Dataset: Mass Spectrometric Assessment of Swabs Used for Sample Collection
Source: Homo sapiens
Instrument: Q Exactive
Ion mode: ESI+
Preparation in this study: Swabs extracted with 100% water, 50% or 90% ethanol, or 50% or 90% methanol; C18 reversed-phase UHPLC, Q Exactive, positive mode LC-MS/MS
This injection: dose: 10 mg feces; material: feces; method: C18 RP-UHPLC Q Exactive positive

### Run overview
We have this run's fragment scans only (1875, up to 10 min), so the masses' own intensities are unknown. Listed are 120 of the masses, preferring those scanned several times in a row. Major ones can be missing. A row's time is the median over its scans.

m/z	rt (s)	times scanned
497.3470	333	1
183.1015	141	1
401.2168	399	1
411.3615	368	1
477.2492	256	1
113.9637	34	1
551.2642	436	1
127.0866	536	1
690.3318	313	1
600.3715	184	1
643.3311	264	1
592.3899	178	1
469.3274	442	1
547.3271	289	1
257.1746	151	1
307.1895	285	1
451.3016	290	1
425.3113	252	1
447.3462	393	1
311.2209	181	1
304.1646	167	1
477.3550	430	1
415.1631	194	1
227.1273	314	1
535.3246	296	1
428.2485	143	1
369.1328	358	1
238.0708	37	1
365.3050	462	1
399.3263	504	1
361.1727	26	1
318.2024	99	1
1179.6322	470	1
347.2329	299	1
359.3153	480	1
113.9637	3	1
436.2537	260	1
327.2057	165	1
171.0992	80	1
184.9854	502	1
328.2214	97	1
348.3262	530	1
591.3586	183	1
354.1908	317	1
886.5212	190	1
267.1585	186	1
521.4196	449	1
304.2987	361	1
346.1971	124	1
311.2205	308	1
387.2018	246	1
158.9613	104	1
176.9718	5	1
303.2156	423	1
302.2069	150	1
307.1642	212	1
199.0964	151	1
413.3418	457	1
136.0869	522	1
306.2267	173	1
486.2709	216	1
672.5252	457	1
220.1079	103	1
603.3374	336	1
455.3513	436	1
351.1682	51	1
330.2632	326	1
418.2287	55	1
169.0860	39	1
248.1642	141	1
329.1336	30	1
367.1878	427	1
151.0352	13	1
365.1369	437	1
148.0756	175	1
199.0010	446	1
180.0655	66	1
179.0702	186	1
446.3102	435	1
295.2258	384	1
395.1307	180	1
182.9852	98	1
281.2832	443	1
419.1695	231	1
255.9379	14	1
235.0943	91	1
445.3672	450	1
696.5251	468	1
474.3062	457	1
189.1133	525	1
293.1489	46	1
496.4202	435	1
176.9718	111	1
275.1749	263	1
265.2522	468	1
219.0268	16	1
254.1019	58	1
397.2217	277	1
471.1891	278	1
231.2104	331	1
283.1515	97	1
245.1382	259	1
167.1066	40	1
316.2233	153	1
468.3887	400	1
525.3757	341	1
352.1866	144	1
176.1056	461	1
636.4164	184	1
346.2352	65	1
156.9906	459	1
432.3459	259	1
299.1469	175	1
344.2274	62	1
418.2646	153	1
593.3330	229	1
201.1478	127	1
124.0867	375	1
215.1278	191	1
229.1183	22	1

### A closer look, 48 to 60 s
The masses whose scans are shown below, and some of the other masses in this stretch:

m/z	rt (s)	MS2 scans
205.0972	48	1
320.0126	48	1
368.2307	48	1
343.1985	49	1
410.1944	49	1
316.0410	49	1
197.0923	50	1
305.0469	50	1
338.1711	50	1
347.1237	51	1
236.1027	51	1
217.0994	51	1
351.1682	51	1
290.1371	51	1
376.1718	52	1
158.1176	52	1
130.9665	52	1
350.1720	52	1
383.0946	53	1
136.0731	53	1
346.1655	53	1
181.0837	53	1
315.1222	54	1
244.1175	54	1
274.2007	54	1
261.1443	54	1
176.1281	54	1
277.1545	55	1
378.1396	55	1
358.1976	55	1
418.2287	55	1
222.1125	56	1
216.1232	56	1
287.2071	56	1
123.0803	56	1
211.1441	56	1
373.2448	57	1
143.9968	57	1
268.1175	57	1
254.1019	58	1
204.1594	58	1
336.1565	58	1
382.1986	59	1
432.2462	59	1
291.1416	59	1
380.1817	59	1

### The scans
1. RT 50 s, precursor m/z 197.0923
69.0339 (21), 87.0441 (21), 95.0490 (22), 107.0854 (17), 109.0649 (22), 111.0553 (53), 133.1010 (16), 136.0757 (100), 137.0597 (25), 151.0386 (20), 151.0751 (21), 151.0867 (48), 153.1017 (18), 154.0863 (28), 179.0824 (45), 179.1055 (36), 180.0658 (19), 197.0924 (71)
Ion formula C9H13N2O3+; adduct and structure open. (p = 0.97).
Peak assignments: 197.0924 precursor; 180.0658 C9H10NO3+; 179.0824 C9H11N2O2+; 154.0863 C8H12NO2+; 153.1017 C8H13N2O+; 151.0867 C8H11N2O+; 151.0386 C8H7O3+; 137.0597 C8H9O2+; 136.0757 C8H10NO+; 111.0553 C5H7N2O+; 109.0649 C7H9O+; 107.0854 C8H11+; 95.0490 C6H7O+; 87.0441 C4H7O2+; 69.0339 C4H5O+

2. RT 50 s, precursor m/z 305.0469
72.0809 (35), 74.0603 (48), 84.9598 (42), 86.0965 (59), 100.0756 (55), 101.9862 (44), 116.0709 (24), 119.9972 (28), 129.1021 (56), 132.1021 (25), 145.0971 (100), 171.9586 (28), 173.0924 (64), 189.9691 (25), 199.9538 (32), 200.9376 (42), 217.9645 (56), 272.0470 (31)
Low-mass fragments fit 86.0965 C5H12N+, 74.0603 C3H8NO+, 72.0809 C4H10N+. Often a marker: 86.0965 (leucine or isoleucine immonium); isomers are possible. No confident formula. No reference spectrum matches.

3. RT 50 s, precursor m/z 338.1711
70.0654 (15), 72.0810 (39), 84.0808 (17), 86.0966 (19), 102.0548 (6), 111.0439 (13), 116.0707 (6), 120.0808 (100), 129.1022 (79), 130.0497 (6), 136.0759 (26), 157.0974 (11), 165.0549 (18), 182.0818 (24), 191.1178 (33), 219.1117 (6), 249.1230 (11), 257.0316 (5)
Tentatively Thr-Ala-Phe, CC(NC(=O)C(N)C(C)O)C(=O)NC(Cc1ccccc1)C(=O)O or a related isomer (C16H23N3O5, [M+H]+). (p = 0.51).
Peak assignments: 249.1230 C13H17N2O3+; 219.1117 C12H15N2O2+; 191.1178 C11H15N2O+; 182.0818 C9H12NO3+; 165.0549 C9H9O3+; 157.0974 C7H13N2O2+; 136.0759 C8H10NO+; 130.0497 C5H8NO3+; 129.1022 C6H13N2O+; 120.0808 C8H10N+; 116.0707 C5H10NO2+; 111.0439 C6H7O2+; 102.0548 C4H8NO2+; 86.0966 C5H12N+; 84.0808 C5H10N+; 72.0810 C4H10N+; 70.0654 C4H8N+

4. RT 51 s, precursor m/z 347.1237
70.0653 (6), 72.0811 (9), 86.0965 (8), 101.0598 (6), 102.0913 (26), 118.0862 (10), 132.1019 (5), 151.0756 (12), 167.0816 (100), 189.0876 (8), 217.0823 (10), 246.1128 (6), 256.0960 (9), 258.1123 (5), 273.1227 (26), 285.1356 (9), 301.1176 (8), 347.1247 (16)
Ion C17H19N2O6+, likely [M+H]+ of C17H18N2O6; structure open. (p = 0.82).
Peak assignments: 347.1247 precursor; 301.1176 C16H17N2O4+; 273.1227 C15H17N2O3+; 258.1123 C15H16NO3+; 256.0960 C15H14NO3+; 246.1128 C14H16NO3+; 217.0823 C8H13N2O5+; 189.0876 C7H13N2O4+; 167.0816 C8H11N2O2+; 151.0756 C9H11O2+; 118.0862 C5H12NO2+; 102.0913 C5H12NO+; 101.0598 C5H9O2+; 86.0965 C5H12N+; 72.0811 C4H10N+; 70.0653 C4H8N+

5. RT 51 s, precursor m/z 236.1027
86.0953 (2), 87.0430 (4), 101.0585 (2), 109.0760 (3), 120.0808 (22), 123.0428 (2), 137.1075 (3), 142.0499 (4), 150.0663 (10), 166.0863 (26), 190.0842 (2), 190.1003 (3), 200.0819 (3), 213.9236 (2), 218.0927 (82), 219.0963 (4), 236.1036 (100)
Ion C11H14N3O3+, likely [M+H]+ of C11H13N3O3; structure open. (p = 0.96). Class: Carboxylic acids and derivatives.
Chance of each structure for C11H13N3O3 [M+H]+: 4-[(2-oxo-1,3-dihydrobenzimidazol-5-yl)amino]butanoic acid, O=C(O)CCCNc1ccc2[nH]c(=O)[nH]c2c1: 49%; other: 51%
Peak assignments: 236.1036 precursor; 218.0927 C11H12N3O2+; 166.0863 C9H12NO2+; 150.0663 C7H8N3O+; 142.0499 C6H8NO3+; 120.0808 C8H10N+

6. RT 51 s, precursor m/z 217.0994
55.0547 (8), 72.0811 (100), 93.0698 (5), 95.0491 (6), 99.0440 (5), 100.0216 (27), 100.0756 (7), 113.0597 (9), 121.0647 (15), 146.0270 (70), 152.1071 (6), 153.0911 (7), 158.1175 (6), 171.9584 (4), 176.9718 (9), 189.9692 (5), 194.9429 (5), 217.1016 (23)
Ion C9H17N2O2S+, likely [M+H]+ of C9H16N2O2S; structure open. (p = 0.71). Class: Carboxylic acids and derivatives.
Peak assignments: 217.1016 precursor; 158.1175 C8H16NO2+; 153.0911 C9H13O2+; 152.1071 C9H14NO+; 146.0270 C5H8NO2S+; 121.0647 C8H9O+; 113.0597 C6H9O2+; 100.0756 C5H10NO+; 100.0216 C4H6NS+; 99.0440 C5H7O2+; 95.0491 C6H7O+; 93.0698 C7H9+; 72.0811 C4H10N+; 55.0547 C4H7+

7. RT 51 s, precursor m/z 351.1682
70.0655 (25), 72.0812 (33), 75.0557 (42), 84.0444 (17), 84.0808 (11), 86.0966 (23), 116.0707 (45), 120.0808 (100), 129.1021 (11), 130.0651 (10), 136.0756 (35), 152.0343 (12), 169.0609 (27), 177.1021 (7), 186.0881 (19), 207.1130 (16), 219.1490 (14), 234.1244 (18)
Low-mass fragments fit 169.0609 C7H9N2O3+, 130.0651 C9H8N+, 120.0808 C8H10N+, 116.0707 C5H10NO2+, 86.0966 C5H12N+, 84.0808 C5H10N+, 84.0444 C4H6NO+, 75.0557 C2H7N2O+, 72.0812 C4H10N+, 70.0655 C4H8N+. Often a marker: 120.0808 (phenylalanine immonium), 86.0966 (leucine or isoleucine immonium), 84.0444 (glutamate or glutamine fragment); isomers are possible. Ranked ion formulas (unconfirmed): C21H23N2O3+ 0.26. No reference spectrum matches.

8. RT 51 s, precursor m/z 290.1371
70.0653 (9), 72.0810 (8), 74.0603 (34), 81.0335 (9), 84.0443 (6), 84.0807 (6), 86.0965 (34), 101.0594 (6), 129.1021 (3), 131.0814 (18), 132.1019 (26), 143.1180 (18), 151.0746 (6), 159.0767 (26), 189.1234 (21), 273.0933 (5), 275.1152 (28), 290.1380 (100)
Low-mass fragments fit 143.1180 C7H15N2O+, 131.0814 C5H11N2O2+, 86.0965 C5H12N+, 84.0807 C5H10N+, 84.0443 C4H6NO+, 74.0603 C3H8NO+, 72.0810 C4H10N+, 70.0653 C4H8N+. Often a marker: 86.0965 (leucine or isoleucine immonium), 84.0807 (lysine or pipecolate immonium), 84.0443 (glutamate or glutamine fragment); isomers are possible. No confident formula. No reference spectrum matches.

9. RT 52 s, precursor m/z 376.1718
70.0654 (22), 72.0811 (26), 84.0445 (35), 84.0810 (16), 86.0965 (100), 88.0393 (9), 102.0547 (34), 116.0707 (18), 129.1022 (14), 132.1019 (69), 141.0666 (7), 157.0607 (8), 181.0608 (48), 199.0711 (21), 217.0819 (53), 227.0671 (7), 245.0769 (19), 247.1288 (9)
Ion C15H26N3O8+, likely [M+H]+ of C15H25N3O8; structure open. (p = 0.99).
Chance of each structure for C15H25N3O8 [M+H]+: Glu-Asp-Ile, CCC(C)C(NC(=O)C(CC(=O)O)NC(=O)C(N)CCC(=O)O)C(=O)O: 6%; Glu-Asp-Leu, CC(C)CC(NC(=O)C(CC(=O)O)NC(=O)C(N)CCC(=O)O)C(=O)O: 4%; other: 90%
Peak assignments: 247.1288 C10H19N2O5+; 245.0769 C9H13N2O6+; 227.0671 C9H11N2O5+; 217.0819 C8H13N2O5+; 199.0711 C8H11N2O4+; 181.0608 C8H9N2O3+; 157.0607 C6H9N2O3+; 141.0666 C6H9N2O2+; 132.1019 C6H14NO2+; 129.1022 C6H13N2O+; 116.0707 C5H10NO2+; 102.0547 C4H8NO2+; 88.0393 C3H6NO2+; 86.0965 C5H12N+; 84.0810 C5H10N+; 84.0445 C4H6NO+; 72.0811 C4H10N+; 70.0654 C4H8N+

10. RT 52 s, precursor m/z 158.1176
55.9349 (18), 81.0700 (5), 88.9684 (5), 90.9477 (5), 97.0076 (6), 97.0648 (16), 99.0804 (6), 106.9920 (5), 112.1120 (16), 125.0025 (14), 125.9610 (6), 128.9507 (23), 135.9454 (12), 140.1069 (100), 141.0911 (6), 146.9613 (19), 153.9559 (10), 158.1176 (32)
Ion formula C8H16NO2+; adduct and structure open. (p = 1.00).
Peak assignments: 158.1176 precursor; 141.0911 C8H13O2+; 140.1069 C8H14NO+; 112.1120 C7H14N+; 99.0804 C6H11O+; 97.0648 C6H9O+; 81.0700 C6H9+

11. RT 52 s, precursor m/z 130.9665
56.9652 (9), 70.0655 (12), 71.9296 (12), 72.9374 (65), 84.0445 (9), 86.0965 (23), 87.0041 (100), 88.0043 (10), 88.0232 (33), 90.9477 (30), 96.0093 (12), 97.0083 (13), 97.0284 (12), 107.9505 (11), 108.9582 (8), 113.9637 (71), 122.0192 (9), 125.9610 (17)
Probably not a sample metabolite as such: iron adduct ion, FeC2H5NO2+. (p = 0.97)

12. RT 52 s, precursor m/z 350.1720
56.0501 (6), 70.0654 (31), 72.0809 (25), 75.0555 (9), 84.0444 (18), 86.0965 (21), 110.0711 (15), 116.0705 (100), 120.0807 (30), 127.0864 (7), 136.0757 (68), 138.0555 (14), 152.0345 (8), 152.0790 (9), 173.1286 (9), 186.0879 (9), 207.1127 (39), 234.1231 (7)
Tentatively Ala-Tyr-Pro, CC(N)C(=O)NC(Cc1ccc(O)cc1)C(=O)N1CCCC1C(=O)O or a related isomer (C17H23N3O5, [M+H]+). (p = 0.51). Class: Carboxylic acids and derivatives.
Chance of each structure for C17H23N3O5 [M+H]+: Ala-Tyr-Pro, CC(N)C(=O)NC(Cc1ccc(O)cc1)C(=O)N1CCCC1C(=O)O: 10%; other: 90%
Peak assignments: 234.1231 C12H16N3O2+; 207.1127 C11H15N2O2+; 186.0879 C7H12N3O3+; 173.1286 C8H17N2O2+; 152.0345 C7H6NO3+; 138.0555 C7H8NO2+; 136.0757 C8H10NO+; 127.0864 C6H11N2O+; 120.0807 C8H10N+; 116.0705 C5H10NO2+; 110.0711 C5H8N3+; 86.0965 C5H12N+; 84.0444 C4H6NO+; 75.0555 C2H7N2O+; 72.0809 C4H10N+; 70.0654 C4H8N+; 56.0501 C3H6N+

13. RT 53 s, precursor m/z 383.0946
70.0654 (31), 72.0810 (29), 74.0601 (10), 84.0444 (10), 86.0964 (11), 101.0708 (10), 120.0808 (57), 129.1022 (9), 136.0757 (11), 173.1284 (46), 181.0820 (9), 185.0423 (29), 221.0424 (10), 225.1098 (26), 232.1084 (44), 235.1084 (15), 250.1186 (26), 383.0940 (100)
Neutral losses: C6H10O5 to 221.0424. Low-mass fragments fit 120.0808 C8H10N+, 101.0708 C4H9N2O+, 86.0964 C5H12N+, 84.0444 C4H6NO+, 74.0601 C3H8NO+, 72.0810 C4H10N+, 70.0654 C4H8N+. Often a marker: 120.0808 (phenylalanine immonium), 86.0964 (leucine or isoleucine immonium), 84.0444 (glutamate or glutamine fragment); isomers are possible. Ranked ion formulas (unconfirmed): C14H19N6O3S2+ 0.17. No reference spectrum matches.

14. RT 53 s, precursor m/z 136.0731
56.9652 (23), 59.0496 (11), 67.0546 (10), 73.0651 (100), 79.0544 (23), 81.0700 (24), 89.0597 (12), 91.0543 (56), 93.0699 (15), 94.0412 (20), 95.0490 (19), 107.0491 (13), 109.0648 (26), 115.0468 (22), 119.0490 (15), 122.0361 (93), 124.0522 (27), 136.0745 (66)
Low-mass fragments fit 89.0597 C4H9O2+, 81.0700 C6H9+, 73.0651 C4H9O+, 67.0546 C5H7+, 59.0496 C3H7O+. No confident formula. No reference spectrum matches.

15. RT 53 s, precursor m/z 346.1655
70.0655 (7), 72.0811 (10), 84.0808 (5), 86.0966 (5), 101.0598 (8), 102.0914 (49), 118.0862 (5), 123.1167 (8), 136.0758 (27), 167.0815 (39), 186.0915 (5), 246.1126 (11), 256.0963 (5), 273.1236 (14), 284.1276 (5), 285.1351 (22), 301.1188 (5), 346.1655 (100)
Low-mass fragments fit 136.0758 C8H10NO+, 123.1167 C9H15+, 118.0862 C5H12NO2+, 101.0598 C5H9O2+, 86.0966 C5H12N+, 84.0808 C5H10N+, 72.0811 C4H10N+, 70.0655 C4H8N+. Often a marker: 136.0758 (tyrosine immonium); isomers are possible. No confident formula. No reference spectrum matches.

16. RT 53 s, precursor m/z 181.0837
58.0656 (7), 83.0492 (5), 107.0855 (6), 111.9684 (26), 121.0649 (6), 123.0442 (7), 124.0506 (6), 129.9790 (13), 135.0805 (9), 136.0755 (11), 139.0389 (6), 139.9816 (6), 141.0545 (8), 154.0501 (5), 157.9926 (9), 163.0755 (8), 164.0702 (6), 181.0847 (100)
Tentative composition C8H14NaO3+. This spectrum alone may not be enough to confirm it.

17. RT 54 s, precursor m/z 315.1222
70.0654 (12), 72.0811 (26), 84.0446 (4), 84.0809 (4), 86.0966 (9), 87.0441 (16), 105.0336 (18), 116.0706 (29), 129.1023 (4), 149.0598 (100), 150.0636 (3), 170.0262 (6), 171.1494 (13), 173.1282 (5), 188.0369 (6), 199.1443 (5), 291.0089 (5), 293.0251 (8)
Low-mass fragments fit 171.1494 C9H19N2O+, 116.0706 C5H10NO2+, 87.0441 C4H7O2+, 86.0966 C5H12N+, 72.0811 C4H10N+, 70.0654 C4H8N+. No confident formula. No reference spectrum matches.

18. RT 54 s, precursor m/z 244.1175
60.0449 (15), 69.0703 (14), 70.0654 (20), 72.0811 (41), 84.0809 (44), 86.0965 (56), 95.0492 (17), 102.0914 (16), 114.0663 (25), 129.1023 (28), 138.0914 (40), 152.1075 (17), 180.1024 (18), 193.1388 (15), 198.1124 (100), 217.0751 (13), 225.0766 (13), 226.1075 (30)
Ion C11H18NO5+, likely [M+H]+ of C11H17NO5; structure open. (p = 0.93).
Peak assignments: 226.1075 C11H16NO4+; 198.1124 C10H16NO3+; 180.1024 C10H14NO2+; 152.1075 C9H14NO+; 138.0914 C8H12NO+; 102.0914 C5H12NO+; 95.0492 C6H7O+; 86.0965 C5H12N+; 84.0809 C5H10N+; 72.0811 C4H10N+; 70.0654 C4H8N+; 69.0703 C5H9+; 60.0449 C2H6NO+

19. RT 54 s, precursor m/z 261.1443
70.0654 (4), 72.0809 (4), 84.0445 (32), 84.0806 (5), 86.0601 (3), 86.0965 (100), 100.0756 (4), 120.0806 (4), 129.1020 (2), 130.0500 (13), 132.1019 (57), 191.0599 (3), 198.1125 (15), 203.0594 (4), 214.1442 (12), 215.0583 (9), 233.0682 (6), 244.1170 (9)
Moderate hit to gamma-Glutamylleucine, CC(C)CC(NC(=O)CCC(N)C(=O)O)C(=O)O; C11H20N2O5 as [M+H]+. The formula is firmer than the structure.
Peak assignments: 244.1170 C11H18NO5+; 198.1125 C10H16NO3+; 132.1019 C6H14NO2+; 130.0500 C5H8NO3+; 86.0965 C5H12N+; 86.0601 C4H8NO+; 84.0445 C4H6NO+

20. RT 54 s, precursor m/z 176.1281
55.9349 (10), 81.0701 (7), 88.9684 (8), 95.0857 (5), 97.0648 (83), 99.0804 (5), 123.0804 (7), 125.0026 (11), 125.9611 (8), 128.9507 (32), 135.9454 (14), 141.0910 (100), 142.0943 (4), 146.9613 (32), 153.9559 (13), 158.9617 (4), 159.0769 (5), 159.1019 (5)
Ion C8H18NO3+, likely [M+NH4]+ of C8H14O3; structure open. (p = 0.95).
Chance of each structure for C8H14O3 [M+NH4]+: 5-ethyl-5-[(1R)-1-hydroxyethyl]oxolan-2-one, CCC1(C(C)O)CCC(=O)O1: 5%; 4-ethyl-5-oxohexanoic acid, CCC(CCC(=O)O)C(C)=O: 5%; 6-(1-hydroxyethyl)-5-methyloxan-2-one, CC(O)C1OC(=O)CCC1C: 4%; other: 86%
Peak assignments: 159.1019 C8H15O3+; 141.0910 C8H13O2+; 123.0804 C8H11O+; 99.0804 C6H11O+; 97.0648 C6H9O+; 95.0857 C7H11+; 81.0701 C6H9+

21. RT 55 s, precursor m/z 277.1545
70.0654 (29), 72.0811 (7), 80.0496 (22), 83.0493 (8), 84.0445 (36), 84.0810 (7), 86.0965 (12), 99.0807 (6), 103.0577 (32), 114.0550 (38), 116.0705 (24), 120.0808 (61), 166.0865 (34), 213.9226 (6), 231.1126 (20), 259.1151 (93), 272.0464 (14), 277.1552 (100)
Tentative composition C15H21N2O3+. (p = 0.60).
Chance of each structure for C15H21N2O3 [M]+: O=C(O)C1CCCN1C(=O)CCCC[n+]1ccccc1: 18%; other: 82%
Peak assignments: 277.1552 precursor; 231.1126 C13H15N2O2+; 166.0865 C9H12NO2+; 120.0808 C8H10N+; 116.0705 C5H10NO2+; 114.0550 C5H8NO2+; 99.0807 C6H11O+; 86.0965 C5H12N+; 84.0810 C5H10N+; 84.0445 C4H6NO+; 83.0493 C5H7O+; 80.0496 C5H6N+; 72.0811 C4H10N+; 70.0654 C4H8N+

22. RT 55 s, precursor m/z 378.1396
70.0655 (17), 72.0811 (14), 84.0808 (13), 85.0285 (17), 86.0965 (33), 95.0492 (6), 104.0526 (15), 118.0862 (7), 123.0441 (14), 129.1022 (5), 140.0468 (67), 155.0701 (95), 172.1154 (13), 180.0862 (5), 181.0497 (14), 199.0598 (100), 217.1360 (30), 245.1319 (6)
Ion formula C15H24NO10+; adduct and structure open. (p = 1.00). Class: Tannins.
Peak assignments: 199.0598 C9H11O5+; 181.0497 C9H9O4+; 180.0862 C6H14NO5+; 155.0701 C8H11O3+; 140.0468 C7H8O3+•; 123.0441 C7H7O2+; 95.0492 C6H7O+; 85.0285 C4H5O2+

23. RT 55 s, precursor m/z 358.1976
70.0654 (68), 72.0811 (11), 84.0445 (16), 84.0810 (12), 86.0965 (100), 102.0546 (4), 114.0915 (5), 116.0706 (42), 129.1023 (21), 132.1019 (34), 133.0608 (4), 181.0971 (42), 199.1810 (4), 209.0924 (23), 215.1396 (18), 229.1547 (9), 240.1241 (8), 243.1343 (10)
Ion C16H28N3O6+, likely [M+H]+ of C16H27N3O6; structure open. (p = 0.97). Class: Carboxylic acids and derivatives.
Chance of each structure for C16H27N3O6 [M+H]+: Pro-Glu-Ile, CCC(C)C(NC(=O)C(CCC(=O)O)NC(=O)C1CCCN1)C(=O)O: 12%; Glu-Ile-Pro, CCC(C)C(NC(=O)C(N)CCC(=O)O)C(=O)N1CCCC1C(=O)O: 3%; other: 85%
Peak assignments: 243.1343 C11H19N2O4+; 240.1241 C12H18NO4+; 229.1547 C11H21N2O3+; 215.1396 C10H19N2O3+; 209.0924 C10H13N2O3+; 181.0971 C9H13N2O2+; 132.1019 C6H14NO2+; 129.1023 C6H13N2O+; 116.0706 C5H10NO2+; 114.0915 C6H12NO+; 102.0546 C4H8NO2+; 86.0965 C5H12N+; 84.0810 C5H10N+; 84.0445 C4H6NO+; 72.0811 C4H10N+; 70.0654 C4H8N+

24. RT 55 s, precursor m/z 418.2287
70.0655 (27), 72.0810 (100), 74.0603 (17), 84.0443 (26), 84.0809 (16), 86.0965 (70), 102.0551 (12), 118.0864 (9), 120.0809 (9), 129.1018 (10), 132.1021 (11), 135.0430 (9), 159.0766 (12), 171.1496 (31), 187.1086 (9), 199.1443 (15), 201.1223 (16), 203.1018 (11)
Tentative composition C17H32N5O7+. This spectrum alone may not be enough to confirm it. (p = 0.53).
Peak assignments: 203.1018 C8H15N2O4+; 199.1443 C10H19N2O2+; 187.1086 C8H15N2O3+; 171.1496 C9H19N2O+; 159.0766 C6H11N2O3+; 132.1021 C6H14NO2+; 129.1018 C6H13N2O+; 120.0809 C8H10N+; 118.0864 C5H12NO2+; 102.0551 C4H8NO2+; 86.0965 C5H12N+; 84.0809 C5H10N+; 84.0443 C4H6NO+; 74.0603 C3H8NO+; 72.0810 C4H10N+; 70.0655 C4H8N+

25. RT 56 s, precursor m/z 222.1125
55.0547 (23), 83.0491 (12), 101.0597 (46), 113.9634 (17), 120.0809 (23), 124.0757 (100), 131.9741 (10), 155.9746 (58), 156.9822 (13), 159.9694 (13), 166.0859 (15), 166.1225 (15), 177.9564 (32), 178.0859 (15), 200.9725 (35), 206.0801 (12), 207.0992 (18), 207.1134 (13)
Ion C12H16NO3+, likely [M+H]+ of C12H15NO3; structure open. (p = 0.82).
Peak assignments: 206.0801 C11H12NO3+; 178.0859 C10H12NO2+; 166.1225 C10H16NO+; 166.0859 C9H12NO2+; 124.0757 C7H10NO+; 120.0809 C8H10N+; 101.0597 C5H9O2+; 83.0491 C5H7O+; 55.0547 C4H7+

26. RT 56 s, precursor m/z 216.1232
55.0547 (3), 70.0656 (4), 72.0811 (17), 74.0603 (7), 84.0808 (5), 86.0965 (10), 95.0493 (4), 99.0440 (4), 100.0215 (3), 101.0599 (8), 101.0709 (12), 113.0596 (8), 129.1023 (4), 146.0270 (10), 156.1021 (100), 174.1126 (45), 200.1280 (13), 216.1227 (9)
Ion formula C10H18NO4+; adduct and structure open. (p = 1.00).
Peak assignments: 216.1227 precursor; 174.1126 C8H16NO3+; 156.1021 C8H14NO2+; 113.0596 C6H9O2+; 101.0599 C5H9O2+; 99.0440 C5H7O2+; 86.0965 C5H12N+; 84.0808 C5H10N+; 74.0603 C3H8NO+; 72.0811 C4H10N+

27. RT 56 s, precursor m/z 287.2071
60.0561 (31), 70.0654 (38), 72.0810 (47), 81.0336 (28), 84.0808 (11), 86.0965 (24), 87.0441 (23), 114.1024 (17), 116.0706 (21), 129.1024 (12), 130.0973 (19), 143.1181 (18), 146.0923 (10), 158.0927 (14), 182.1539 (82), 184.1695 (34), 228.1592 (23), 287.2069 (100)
Tentative composition C13H27N4O3+. (p = 0.65).
Peak assignments: 287.2069 precursor; 228.1592 C12H22NO3+; 184.1695 C11H22NO+; 182.1539 C11H20NO+; 158.0927 C6H12N3O2+; 146.0923 C5H12N3O2+; 143.1181 C7H15N2O+; 130.0973 C5H12N3O+; 129.1024 C6H13N2O+; 116.0706 C5H10NO2+; 114.1024 C5H12N3+; 87.0441 C4H7O2+; 86.0965 C5H12N+; 84.0808 C5H10N+; 81.0336 C5H5O+; 72.0810 C4H10N+; 70.0654 C4H8N+

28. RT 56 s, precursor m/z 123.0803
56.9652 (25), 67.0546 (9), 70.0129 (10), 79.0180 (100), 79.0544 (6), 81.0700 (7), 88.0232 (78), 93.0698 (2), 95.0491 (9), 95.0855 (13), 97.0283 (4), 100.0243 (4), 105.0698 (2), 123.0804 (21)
Ion C8H11O+, likely [M+H]+ of C8H10O; structure open. (p = 0.98).
Peak assignments: 123.0804 precursor; 95.0855 C7H11+; 95.0491 C6H7O+; 81.0700 C6H9+; 79.0544 C6H7+; 79.0180 C5H3O+; 67.0546 C5H7+

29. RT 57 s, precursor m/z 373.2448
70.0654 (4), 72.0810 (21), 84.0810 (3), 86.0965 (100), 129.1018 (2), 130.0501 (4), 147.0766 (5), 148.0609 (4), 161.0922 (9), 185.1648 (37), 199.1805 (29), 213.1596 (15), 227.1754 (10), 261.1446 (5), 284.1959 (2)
Ion C17H33N4O5+, likely [M+H]+ of C17H32N4O5; structure open. (p = 0.98). Class: Polypeptides.
Chance of each structure for C17H32N4O5 [M+H]+: CCC(C)C(NC(=O)C(N)C(C)C)C(=O)NC(C)C(=O)NC(C)C(=O)O (in silico): 15%; other: 85%
Peak assignments: 261.1446 C11H21N2O5+; 227.1754 C12H23N2O2+; 213.1596 C11H21N2O2+; 199.1805 C11H23N2O+; 185.1648 C10H21N2O+; 161.0922 C6H13N2O3+; 148.0609 C5H10NO4+; 147.0766 C5H11N2O3+; 86.0965 C5H12N+; 72.0810 C4H10N+

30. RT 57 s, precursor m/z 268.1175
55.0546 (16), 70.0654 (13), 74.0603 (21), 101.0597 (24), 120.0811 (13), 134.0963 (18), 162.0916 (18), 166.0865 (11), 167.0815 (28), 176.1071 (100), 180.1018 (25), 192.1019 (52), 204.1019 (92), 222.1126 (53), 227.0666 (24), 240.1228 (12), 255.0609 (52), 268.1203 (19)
Ion formula C13H18NO5+; adduct and structure open. (p = 0.99).
Peak assignments: 268.1203 precursor; 240.1228 C12H18NO4+; 222.1126 C12H16NO3+; 204.1019 C12H14NO2+; 192.1019 C11H14NO2+; 180.1018 C10H14NO2+; 176.1071 C11H14NO+; 166.0865 C9H12NO2+; 162.0916 C10H12NO+; 134.0963 C9H12N+; 120.0811 C8H10N+; 101.0597 C5H9O2+; 74.0603 C3H8NO+; 70.0654 C4H8N+; 55.0546 C4H7+

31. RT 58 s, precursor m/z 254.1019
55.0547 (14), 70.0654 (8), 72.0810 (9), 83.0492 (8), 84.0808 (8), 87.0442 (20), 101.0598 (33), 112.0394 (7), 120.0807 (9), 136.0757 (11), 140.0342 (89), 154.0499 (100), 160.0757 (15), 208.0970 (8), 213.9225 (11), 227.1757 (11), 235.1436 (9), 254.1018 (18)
Ion formula C12H16NO5+; adduct and structure open. (p = 0.99).
Peak assignments: 254.1018 precursor; 208.0970 C11H14NO3+; 160.0757 C10H10NO+; 154.0499 C7H8NO3+; 140.0342 C6H6NO3+; 136.0757 C8H10NO+; 120.0807 C8H10N+; 112.0394 C5H6NO2+; 101.0598 C5H9O2+; 87.0442 C4H7O2+; 84.0808 C5H10N+; 83.0492 C5H7O+; 72.0810 C4H10N+; 70.0654 C4H8N+; 55.0547 C4H7+

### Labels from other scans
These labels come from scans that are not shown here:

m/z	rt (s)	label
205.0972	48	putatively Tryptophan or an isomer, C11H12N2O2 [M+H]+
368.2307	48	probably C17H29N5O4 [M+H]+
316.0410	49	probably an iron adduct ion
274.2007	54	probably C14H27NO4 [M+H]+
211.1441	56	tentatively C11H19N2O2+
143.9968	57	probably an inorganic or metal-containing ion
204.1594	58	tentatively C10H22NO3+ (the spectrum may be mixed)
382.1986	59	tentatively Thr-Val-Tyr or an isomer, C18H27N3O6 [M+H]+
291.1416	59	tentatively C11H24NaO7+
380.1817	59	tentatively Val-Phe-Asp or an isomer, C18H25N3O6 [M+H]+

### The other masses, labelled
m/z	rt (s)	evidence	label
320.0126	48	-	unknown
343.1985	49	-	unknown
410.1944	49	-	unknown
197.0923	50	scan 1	C9H13N2O3+
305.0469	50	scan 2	unknown
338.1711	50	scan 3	tentatively Thr-Ala-Phe or an isomer, C16H23N3O5 [M+H]+
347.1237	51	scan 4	probably C17H18N2O6 [M+H]+
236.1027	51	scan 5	probably C11H13N3O3 [M+H]+
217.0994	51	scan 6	probably C9H16N2O2S [M+H]+
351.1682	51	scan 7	unknown
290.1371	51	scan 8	unknown
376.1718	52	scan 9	probably C15H25N3O8 [M+H]+
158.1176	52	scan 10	C8H16NO2+
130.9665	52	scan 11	probably an iron adduct ion
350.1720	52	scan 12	tentatively Ala-Tyr-Pro or an isomer, C17H23N3O5 [M+H]+
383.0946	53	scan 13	unknown
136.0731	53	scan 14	unknown
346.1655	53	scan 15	unknown
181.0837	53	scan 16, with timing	probably [M+Na]+ of the molecule that gives 176.1281 (C8H14O3)
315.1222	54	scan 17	unknown
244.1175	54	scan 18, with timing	probably [M+H-NH3]+ of the molecule that gives 261.1443 (tentatively gamma-Glutamylleucine or an isomer)
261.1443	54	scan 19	tentatively gamma-Glutamylleucine or an isomer, C11H20N2O5 [M+H]+
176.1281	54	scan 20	probably C8H14O3 [M+NH4]+
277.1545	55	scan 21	tentatively C15H21N2O3+
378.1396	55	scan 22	C15H24NO10+
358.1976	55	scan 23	probably C16H27N3O6 [M+H]+
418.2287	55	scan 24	tentatively C17H32N5O7+
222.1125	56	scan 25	probably C12H15NO3 [M+H]+
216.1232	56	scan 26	C10H18NO4+
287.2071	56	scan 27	tentatively C13H27N4O3+
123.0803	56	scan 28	probably C8H10O [M+H]+
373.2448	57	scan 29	probably C17H32N4O5 [M+H]+
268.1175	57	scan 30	C13H18NO5+
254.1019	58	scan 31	C12H16NO5+
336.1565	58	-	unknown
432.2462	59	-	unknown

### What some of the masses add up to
- At 54 s, 2 masses probably come from one molecule, tentatively gamma-Glutamylleucine or an isomer (C11H20N2O5): 261.1443 [M+H]+ and 244.1175 [M+H-NH3]+.
- At 54 s, 2 masses probably come from one molecule, C8H14O3: 176.1281 [M+NH4]+ and 181.0837 [M+Na]+.